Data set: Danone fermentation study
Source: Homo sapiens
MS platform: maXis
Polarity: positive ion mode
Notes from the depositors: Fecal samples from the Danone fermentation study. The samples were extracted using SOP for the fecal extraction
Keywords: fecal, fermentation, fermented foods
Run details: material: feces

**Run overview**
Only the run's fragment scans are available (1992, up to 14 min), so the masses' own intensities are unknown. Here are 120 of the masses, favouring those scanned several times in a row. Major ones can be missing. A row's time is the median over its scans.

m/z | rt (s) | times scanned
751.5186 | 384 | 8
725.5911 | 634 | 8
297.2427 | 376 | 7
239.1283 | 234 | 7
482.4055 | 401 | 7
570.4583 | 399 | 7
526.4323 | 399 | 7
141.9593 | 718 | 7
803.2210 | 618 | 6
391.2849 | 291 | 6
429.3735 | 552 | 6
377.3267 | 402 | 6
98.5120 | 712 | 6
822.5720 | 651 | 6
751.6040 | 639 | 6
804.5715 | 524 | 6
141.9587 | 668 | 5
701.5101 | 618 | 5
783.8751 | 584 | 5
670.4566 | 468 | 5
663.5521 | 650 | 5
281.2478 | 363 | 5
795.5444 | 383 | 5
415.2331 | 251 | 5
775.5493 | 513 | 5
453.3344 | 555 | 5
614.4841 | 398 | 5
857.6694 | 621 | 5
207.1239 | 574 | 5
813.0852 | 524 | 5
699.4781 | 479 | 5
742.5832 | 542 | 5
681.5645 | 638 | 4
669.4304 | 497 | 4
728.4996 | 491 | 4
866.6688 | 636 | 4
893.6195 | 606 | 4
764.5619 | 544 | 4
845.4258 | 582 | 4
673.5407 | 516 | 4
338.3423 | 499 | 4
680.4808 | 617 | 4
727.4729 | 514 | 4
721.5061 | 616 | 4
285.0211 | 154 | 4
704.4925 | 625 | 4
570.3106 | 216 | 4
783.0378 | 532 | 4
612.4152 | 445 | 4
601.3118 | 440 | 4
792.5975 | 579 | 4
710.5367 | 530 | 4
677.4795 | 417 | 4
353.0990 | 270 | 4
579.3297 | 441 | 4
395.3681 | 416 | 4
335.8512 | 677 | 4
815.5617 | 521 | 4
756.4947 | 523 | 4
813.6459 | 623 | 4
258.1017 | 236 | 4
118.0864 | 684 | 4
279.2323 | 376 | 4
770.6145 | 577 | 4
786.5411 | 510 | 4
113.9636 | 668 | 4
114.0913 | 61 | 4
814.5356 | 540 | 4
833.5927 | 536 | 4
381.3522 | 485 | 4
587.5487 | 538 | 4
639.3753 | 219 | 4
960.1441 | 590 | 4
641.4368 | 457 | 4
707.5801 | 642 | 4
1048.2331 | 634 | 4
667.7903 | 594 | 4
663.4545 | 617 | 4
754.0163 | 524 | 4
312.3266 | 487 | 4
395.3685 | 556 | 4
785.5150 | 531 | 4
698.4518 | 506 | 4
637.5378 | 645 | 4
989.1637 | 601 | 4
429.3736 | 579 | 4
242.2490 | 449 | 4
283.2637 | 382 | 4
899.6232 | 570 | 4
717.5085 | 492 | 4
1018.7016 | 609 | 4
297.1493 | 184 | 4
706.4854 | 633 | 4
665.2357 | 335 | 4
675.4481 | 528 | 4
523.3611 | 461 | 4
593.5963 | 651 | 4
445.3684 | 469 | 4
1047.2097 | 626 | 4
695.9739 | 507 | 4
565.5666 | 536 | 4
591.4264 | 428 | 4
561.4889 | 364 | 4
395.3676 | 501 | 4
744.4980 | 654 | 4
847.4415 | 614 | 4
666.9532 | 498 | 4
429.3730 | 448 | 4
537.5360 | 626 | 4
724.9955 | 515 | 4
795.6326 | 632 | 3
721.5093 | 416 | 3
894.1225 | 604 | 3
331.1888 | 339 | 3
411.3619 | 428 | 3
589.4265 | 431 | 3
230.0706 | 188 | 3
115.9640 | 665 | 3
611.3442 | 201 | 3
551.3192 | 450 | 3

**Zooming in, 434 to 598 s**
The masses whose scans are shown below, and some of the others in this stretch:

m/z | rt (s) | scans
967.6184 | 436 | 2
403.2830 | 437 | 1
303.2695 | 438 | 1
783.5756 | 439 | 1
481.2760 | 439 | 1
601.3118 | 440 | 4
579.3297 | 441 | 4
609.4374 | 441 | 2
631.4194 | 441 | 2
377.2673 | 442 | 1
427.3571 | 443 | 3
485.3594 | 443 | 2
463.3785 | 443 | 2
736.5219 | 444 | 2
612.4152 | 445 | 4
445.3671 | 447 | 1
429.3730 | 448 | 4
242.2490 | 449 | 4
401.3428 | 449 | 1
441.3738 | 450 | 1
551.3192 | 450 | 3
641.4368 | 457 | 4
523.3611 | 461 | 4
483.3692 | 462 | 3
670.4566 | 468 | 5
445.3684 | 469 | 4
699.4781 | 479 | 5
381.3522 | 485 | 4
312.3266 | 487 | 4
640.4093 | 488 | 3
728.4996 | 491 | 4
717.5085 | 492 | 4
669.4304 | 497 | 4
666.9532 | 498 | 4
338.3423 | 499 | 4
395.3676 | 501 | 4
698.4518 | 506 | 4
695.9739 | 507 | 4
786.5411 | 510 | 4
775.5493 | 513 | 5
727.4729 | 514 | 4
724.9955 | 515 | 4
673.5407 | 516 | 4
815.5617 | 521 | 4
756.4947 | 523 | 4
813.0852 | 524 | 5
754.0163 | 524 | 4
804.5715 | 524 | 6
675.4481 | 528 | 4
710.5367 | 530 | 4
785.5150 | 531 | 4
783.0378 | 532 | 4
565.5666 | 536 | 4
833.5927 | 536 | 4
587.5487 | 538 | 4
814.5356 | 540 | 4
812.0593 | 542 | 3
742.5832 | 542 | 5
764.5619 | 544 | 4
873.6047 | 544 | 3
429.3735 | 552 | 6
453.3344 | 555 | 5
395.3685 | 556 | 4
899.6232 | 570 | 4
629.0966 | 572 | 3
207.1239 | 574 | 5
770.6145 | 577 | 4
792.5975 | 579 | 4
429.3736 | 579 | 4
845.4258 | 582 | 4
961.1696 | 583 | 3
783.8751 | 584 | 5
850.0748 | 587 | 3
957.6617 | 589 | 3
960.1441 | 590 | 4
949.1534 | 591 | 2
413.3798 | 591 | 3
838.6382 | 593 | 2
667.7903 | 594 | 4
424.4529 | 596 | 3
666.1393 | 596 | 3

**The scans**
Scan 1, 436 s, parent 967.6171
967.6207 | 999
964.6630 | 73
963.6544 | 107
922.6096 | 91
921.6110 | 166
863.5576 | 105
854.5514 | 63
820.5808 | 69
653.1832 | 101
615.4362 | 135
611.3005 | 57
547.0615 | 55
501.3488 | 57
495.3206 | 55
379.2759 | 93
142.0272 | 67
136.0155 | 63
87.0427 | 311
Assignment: Losses from the precursor: CH2O2 to 921.6110.

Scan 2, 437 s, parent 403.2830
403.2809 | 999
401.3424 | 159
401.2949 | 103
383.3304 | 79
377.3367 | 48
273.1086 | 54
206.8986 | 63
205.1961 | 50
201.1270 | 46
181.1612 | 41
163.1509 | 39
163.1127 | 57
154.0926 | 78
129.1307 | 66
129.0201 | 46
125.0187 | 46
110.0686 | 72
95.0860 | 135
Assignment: Ion formula probably C23H40NaO4+. This scan alone may not settle the call.

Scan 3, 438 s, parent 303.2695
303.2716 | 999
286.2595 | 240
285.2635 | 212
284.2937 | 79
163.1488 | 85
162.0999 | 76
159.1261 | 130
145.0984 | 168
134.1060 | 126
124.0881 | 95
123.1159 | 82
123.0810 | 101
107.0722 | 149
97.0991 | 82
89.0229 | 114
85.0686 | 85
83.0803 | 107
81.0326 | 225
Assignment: By mass alone: 123.0810 C8H11O+, 89.0229 C3H5O3+.

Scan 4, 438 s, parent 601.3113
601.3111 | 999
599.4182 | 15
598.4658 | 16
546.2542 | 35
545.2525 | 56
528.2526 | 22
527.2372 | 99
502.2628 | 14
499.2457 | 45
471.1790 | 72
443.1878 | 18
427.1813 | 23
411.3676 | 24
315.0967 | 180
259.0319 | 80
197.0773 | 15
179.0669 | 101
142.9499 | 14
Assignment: Likely formula C28H51O10P ([M+Na]+, ion C28H51NaO10P+). Another ion of the same compound would help confirm this.

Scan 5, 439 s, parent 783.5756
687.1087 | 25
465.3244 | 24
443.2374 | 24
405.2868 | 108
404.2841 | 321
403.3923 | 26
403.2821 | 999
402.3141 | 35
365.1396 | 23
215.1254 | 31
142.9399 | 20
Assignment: Ion formula probably C48H79O8+. This scan alone may not settle the call.

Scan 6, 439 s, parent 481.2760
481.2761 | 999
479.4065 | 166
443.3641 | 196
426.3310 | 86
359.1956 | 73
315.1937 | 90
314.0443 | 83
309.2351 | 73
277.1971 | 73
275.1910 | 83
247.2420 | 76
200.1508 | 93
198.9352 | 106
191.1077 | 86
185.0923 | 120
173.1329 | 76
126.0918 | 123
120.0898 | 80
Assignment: Ion formula probably C24H42NaO8+. Another ion of the same compound would help confirm this.

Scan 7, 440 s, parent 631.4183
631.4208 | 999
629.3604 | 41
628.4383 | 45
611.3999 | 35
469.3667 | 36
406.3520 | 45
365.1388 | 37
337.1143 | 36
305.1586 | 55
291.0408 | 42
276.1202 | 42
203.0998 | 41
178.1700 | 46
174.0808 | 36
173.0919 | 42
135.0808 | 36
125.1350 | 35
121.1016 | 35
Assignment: Assigned product ions: 305.1586 C14H25O7+, 135.0808 C9H11O+. Ion formula probably C35H60NaO8+.

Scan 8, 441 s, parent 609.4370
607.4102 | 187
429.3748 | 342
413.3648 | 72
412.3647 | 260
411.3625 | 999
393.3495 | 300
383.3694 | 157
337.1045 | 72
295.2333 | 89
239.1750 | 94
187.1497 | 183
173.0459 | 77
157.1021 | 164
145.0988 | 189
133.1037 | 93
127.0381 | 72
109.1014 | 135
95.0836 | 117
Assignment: Assigned product ions: 411.3625 C29H47O+, 157.1021 C12H13+. The ion is C35H61O8+.

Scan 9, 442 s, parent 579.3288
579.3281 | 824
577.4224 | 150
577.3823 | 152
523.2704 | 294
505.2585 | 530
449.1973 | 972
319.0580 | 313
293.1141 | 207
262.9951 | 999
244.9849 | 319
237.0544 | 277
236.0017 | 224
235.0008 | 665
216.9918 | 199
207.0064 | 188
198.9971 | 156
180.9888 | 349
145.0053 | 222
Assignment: Comes out with scan 4, and the two masses fit one molecule, C28H51O10P, as [M+Na]+ there and [M+H]+ here. The ion is then C28H52O10P+.

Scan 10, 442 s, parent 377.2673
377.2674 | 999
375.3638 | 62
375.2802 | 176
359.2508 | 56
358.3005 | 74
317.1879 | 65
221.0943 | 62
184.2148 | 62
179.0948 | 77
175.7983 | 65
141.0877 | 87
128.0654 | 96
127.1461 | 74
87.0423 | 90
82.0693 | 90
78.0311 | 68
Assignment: Ion formula probably C21H38NaO4+. This scan alone may not settle the call.

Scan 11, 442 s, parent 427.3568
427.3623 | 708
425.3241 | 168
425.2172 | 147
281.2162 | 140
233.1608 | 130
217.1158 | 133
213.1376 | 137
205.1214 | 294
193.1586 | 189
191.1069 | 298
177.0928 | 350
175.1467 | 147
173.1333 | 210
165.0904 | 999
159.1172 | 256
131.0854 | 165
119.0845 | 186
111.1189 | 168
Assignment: Fragments: 205.1214 C13H17O2+, 191.1069 C12H15O2+, 165.0904 C10H13O2+. Likely formula C29H46O2 ([M+H]+, ion C29H47O2+).
Chance of each structure for C29H46O2 [M+H]+: CC(C)=CCCC(C)=CCCC(C)CCCC1(C)CCc2c(C)c(O)c(C)c(C)c2O1, p=13%; Cc1c(C)c2c(c(C)c1O)CCC(C)(CCCC(C)CC=CC(C)C=CCC(C)C)O2, p=4%; CC(C)=CCCC(C)CCCC(C)=CCCC1(C)CCc2c(C)c(O)c(C)c(C)c2O1 (in silico), p=4%; not listed, p=79%

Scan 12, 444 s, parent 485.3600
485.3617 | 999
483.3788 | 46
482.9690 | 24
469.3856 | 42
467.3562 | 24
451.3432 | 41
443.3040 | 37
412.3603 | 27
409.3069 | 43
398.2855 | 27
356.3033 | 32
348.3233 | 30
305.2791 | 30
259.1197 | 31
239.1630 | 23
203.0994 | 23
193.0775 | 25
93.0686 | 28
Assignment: Ion formula probably C29H50NaO4+. Another ion of the same compound would help confirm this.

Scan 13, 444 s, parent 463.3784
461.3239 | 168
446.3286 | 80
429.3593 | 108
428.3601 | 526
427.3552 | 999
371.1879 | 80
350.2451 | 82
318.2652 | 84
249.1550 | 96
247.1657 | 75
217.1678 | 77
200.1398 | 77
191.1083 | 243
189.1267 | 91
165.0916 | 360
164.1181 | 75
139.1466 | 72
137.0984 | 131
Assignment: Ion formula probably C29H51O4+.

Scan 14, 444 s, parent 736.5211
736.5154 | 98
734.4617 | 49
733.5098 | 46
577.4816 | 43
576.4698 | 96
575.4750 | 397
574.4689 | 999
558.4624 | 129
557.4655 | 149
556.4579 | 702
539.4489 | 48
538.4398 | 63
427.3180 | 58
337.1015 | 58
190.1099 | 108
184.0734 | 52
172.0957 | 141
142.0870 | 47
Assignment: Ion formula probably C36H75NNaO12+. Another ion of the same compound would help confirm this.

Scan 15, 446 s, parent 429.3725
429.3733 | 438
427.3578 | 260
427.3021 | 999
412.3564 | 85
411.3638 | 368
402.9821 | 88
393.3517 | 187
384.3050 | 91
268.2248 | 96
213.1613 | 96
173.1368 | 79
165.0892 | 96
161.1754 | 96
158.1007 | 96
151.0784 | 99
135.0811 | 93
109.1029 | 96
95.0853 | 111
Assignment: Assigned product ions: 393.3517 C29H45+, 135.0811 C9H11O+, 95.0853 C7H11+. Ion formula probably C29H49O2+.

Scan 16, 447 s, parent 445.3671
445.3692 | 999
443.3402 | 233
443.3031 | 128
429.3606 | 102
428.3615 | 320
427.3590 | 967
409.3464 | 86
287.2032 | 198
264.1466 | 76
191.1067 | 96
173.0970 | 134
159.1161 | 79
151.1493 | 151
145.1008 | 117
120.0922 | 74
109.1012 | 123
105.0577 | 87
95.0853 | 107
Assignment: Assigned ions: 173.0970 C12H13O+, 145.1008 C11H13+, 109.1012 C8H13+, 95.0853 C7H11+. Ion formula probably C29H49O3+.

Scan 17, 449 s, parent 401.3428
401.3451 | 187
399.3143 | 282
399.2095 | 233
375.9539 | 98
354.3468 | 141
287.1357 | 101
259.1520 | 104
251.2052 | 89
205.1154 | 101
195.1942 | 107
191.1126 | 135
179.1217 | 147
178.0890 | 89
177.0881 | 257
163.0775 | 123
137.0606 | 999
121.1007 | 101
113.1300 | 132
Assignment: Ion formula probably C27H45O2+. This scan alone may not settle the call. Much of the strong signal is not assigned to this ion.

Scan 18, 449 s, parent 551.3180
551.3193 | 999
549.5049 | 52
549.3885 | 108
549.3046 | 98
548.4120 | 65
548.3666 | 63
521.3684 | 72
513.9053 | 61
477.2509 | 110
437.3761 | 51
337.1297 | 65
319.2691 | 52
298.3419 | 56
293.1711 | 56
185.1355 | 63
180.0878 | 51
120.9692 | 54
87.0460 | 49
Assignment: Ion formula probably C28H48NaO9+. Another ion of the same compound would help confirm this.

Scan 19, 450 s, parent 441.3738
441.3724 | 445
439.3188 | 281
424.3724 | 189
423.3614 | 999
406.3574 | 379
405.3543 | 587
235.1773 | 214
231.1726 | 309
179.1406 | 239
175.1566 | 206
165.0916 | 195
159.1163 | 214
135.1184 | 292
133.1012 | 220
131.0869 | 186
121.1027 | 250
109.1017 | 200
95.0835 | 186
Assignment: The ion is C30H49O2+. This scan alone may not settle the call.

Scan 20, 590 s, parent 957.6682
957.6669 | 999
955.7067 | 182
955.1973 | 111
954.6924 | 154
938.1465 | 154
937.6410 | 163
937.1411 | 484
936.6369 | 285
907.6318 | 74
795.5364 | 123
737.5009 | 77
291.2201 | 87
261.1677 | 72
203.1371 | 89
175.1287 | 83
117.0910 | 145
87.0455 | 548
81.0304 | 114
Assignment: By mass alone: 117.0910 C6H13O2+.

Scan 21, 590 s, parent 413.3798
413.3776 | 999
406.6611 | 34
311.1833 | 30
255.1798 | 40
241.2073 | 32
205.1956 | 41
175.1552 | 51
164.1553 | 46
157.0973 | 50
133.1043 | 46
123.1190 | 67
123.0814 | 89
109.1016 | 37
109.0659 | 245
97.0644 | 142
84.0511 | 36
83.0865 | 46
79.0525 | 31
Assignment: The ion is C29H49O+. This scan alone may not settle the call.

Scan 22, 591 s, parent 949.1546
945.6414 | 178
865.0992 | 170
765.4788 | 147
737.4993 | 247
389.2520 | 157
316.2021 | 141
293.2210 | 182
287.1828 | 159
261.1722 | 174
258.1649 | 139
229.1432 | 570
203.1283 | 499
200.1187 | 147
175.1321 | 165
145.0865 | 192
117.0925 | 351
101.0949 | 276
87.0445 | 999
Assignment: By mass alone: 145.0865 C7H13O3+, 87.0445 C4H7O2+.

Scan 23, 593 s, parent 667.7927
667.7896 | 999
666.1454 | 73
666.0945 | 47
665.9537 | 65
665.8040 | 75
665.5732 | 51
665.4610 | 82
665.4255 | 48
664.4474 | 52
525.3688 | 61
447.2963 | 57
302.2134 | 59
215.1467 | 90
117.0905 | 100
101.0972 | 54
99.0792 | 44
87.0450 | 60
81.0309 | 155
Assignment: Reads as inorganic or metal-containing ion. This scan alone may not settle the call.

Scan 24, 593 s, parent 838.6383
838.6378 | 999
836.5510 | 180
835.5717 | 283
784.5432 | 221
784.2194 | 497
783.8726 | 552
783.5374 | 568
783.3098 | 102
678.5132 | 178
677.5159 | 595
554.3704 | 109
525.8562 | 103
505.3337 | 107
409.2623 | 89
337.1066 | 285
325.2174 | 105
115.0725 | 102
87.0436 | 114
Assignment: The ion is C46H89NNaO10+. Another ion of the same compound would help confirm this.

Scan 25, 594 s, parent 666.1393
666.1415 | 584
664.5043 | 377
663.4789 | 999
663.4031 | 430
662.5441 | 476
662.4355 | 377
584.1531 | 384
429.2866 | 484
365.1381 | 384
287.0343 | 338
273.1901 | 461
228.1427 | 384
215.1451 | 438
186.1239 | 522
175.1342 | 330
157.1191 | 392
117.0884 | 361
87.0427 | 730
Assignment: Reads as inorganic or metal-containing ion. This scan alone may not settle the call.

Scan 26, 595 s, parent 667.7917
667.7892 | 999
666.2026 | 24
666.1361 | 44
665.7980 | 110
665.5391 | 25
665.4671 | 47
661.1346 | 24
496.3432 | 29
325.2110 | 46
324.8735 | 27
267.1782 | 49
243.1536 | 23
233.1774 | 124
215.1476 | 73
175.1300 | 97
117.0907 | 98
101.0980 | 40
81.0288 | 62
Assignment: Reads as inorganic or metal-containing ion. This scan alone may not settle the call.

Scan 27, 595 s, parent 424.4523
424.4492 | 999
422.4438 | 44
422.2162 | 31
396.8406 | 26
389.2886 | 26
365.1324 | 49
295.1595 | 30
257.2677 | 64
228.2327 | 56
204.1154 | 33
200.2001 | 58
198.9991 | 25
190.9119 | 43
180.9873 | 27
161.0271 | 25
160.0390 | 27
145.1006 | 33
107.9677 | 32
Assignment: Ion formula probably C28H58NO+. This scan alone may not settle the call.

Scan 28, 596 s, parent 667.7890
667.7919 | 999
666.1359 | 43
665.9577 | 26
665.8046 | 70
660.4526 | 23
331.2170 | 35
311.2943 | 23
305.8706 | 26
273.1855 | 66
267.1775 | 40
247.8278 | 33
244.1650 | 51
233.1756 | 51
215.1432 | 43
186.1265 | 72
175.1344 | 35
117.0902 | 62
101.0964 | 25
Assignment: Reads as inorganic or metal-containing ion. This scan alone may not settle the call.

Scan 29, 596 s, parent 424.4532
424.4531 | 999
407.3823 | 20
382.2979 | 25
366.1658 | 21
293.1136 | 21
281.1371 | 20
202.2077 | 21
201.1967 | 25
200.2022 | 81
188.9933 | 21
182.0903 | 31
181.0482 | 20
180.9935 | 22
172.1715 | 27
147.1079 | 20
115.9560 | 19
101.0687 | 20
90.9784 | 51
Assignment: Ion formula probably C28H58NO+. This scan alone may not settle the call.

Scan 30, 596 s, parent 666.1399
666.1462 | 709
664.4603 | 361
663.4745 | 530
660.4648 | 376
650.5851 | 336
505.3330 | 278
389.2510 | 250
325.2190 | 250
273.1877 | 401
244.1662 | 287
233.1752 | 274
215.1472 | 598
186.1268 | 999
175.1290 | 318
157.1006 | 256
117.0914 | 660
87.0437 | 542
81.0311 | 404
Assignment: Reads as inorganic or metal-containing ion. This scan alone may not settle the call.

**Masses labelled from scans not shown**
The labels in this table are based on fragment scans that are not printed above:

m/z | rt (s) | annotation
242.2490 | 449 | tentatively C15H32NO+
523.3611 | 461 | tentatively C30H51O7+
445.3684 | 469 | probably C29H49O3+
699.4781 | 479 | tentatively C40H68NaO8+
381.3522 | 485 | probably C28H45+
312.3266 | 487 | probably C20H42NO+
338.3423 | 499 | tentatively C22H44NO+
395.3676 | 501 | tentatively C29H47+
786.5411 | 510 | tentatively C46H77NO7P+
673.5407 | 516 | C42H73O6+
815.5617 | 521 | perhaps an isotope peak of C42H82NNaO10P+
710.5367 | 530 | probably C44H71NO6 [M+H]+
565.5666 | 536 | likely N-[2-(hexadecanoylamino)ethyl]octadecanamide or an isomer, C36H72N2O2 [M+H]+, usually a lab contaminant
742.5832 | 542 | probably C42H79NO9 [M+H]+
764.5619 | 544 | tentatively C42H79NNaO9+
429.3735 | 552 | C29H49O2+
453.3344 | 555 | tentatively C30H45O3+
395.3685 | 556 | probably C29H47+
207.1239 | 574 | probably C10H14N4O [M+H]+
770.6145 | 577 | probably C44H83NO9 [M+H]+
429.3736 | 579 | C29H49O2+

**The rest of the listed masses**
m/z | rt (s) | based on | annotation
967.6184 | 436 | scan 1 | unassigned
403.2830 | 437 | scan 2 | tentatively C23H40NaO4+
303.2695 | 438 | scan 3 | unassigned
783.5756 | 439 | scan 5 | tentatively C48H79O8+
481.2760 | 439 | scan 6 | tentatively C24H42NaO8+
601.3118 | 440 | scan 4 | probably C28H51O10P [M+Na]+
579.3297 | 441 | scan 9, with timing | probably [M+H]+ of the molecule that gives 601.3118 (C28H51O10P)
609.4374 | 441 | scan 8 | probably C35H61O8+
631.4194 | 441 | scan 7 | tentatively C35H60NaO8+
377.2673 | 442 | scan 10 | tentatively C21H38NaO4+
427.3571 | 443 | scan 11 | probably C29H46O2 [M+H]+
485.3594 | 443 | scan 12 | tentatively C29H50NaO4+
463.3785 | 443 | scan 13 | tentatively C29H51O4+
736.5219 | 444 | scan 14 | tentatively C36H75NNaO12+
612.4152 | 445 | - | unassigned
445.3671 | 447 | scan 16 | tentatively C29H49O3+
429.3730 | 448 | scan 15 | tentatively C29H49O2+
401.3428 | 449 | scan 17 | tentatively C27H45O2+ (the spectrum may be mixed)
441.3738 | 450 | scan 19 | probably C30H49O2+
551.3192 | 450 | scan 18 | tentatively C28H48NaO9+
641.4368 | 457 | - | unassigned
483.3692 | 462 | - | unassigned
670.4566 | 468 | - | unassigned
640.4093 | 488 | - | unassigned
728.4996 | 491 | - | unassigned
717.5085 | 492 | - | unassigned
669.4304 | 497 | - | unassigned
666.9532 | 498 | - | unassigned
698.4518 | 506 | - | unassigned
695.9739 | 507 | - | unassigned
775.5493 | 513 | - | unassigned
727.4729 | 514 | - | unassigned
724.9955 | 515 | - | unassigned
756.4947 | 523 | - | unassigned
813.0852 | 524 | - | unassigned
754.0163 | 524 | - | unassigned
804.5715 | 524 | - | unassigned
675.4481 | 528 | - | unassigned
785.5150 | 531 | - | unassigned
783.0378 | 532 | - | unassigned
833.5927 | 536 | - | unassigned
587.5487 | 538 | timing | probably [M+Na]+ of the molecule that gives 565.5666 (likely N-[2-(hexadecanoylamino)ethyl]octadecanamide or an isomer), usually a lab contaminant
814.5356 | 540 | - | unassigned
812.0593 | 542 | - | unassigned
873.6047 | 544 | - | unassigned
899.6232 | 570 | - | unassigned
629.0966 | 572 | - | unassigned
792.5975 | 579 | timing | probably [M+Na]+ of the molecule that gives 770.6145 (C44H83NO9)
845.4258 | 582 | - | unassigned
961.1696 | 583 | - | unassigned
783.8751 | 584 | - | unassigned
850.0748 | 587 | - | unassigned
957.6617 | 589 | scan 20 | unassigned
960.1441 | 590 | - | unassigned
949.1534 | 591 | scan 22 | unassigned
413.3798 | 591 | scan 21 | probably C29H49O+
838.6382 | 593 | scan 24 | probably C46H89NNaO10+
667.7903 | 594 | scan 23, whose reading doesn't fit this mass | unassigned
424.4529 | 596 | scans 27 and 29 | tentatively C28H58NO+
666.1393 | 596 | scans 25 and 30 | probably an inorganic or metal-containing ion

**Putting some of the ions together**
- At 440 s, 2 masses probably come from one molecule, C28H51O10P: 601.3118 [M+Na]+ and 579.3297 [M+H]+.
- At 536 s, 2 masses probably come from one molecule, likely N-[2-(hexadecanoylamino)ethyl]octadecanamide or an isomer (C36H72N2O2), usually a lab contaminant: 565.5666 [M+H]+ and 587.5487 [M+Na]+.
- At 577 s, 2 masses probably come from one molecule, C44H83NO9: 770.6145 [M+H]+ and 792.5975 [M+Na]+.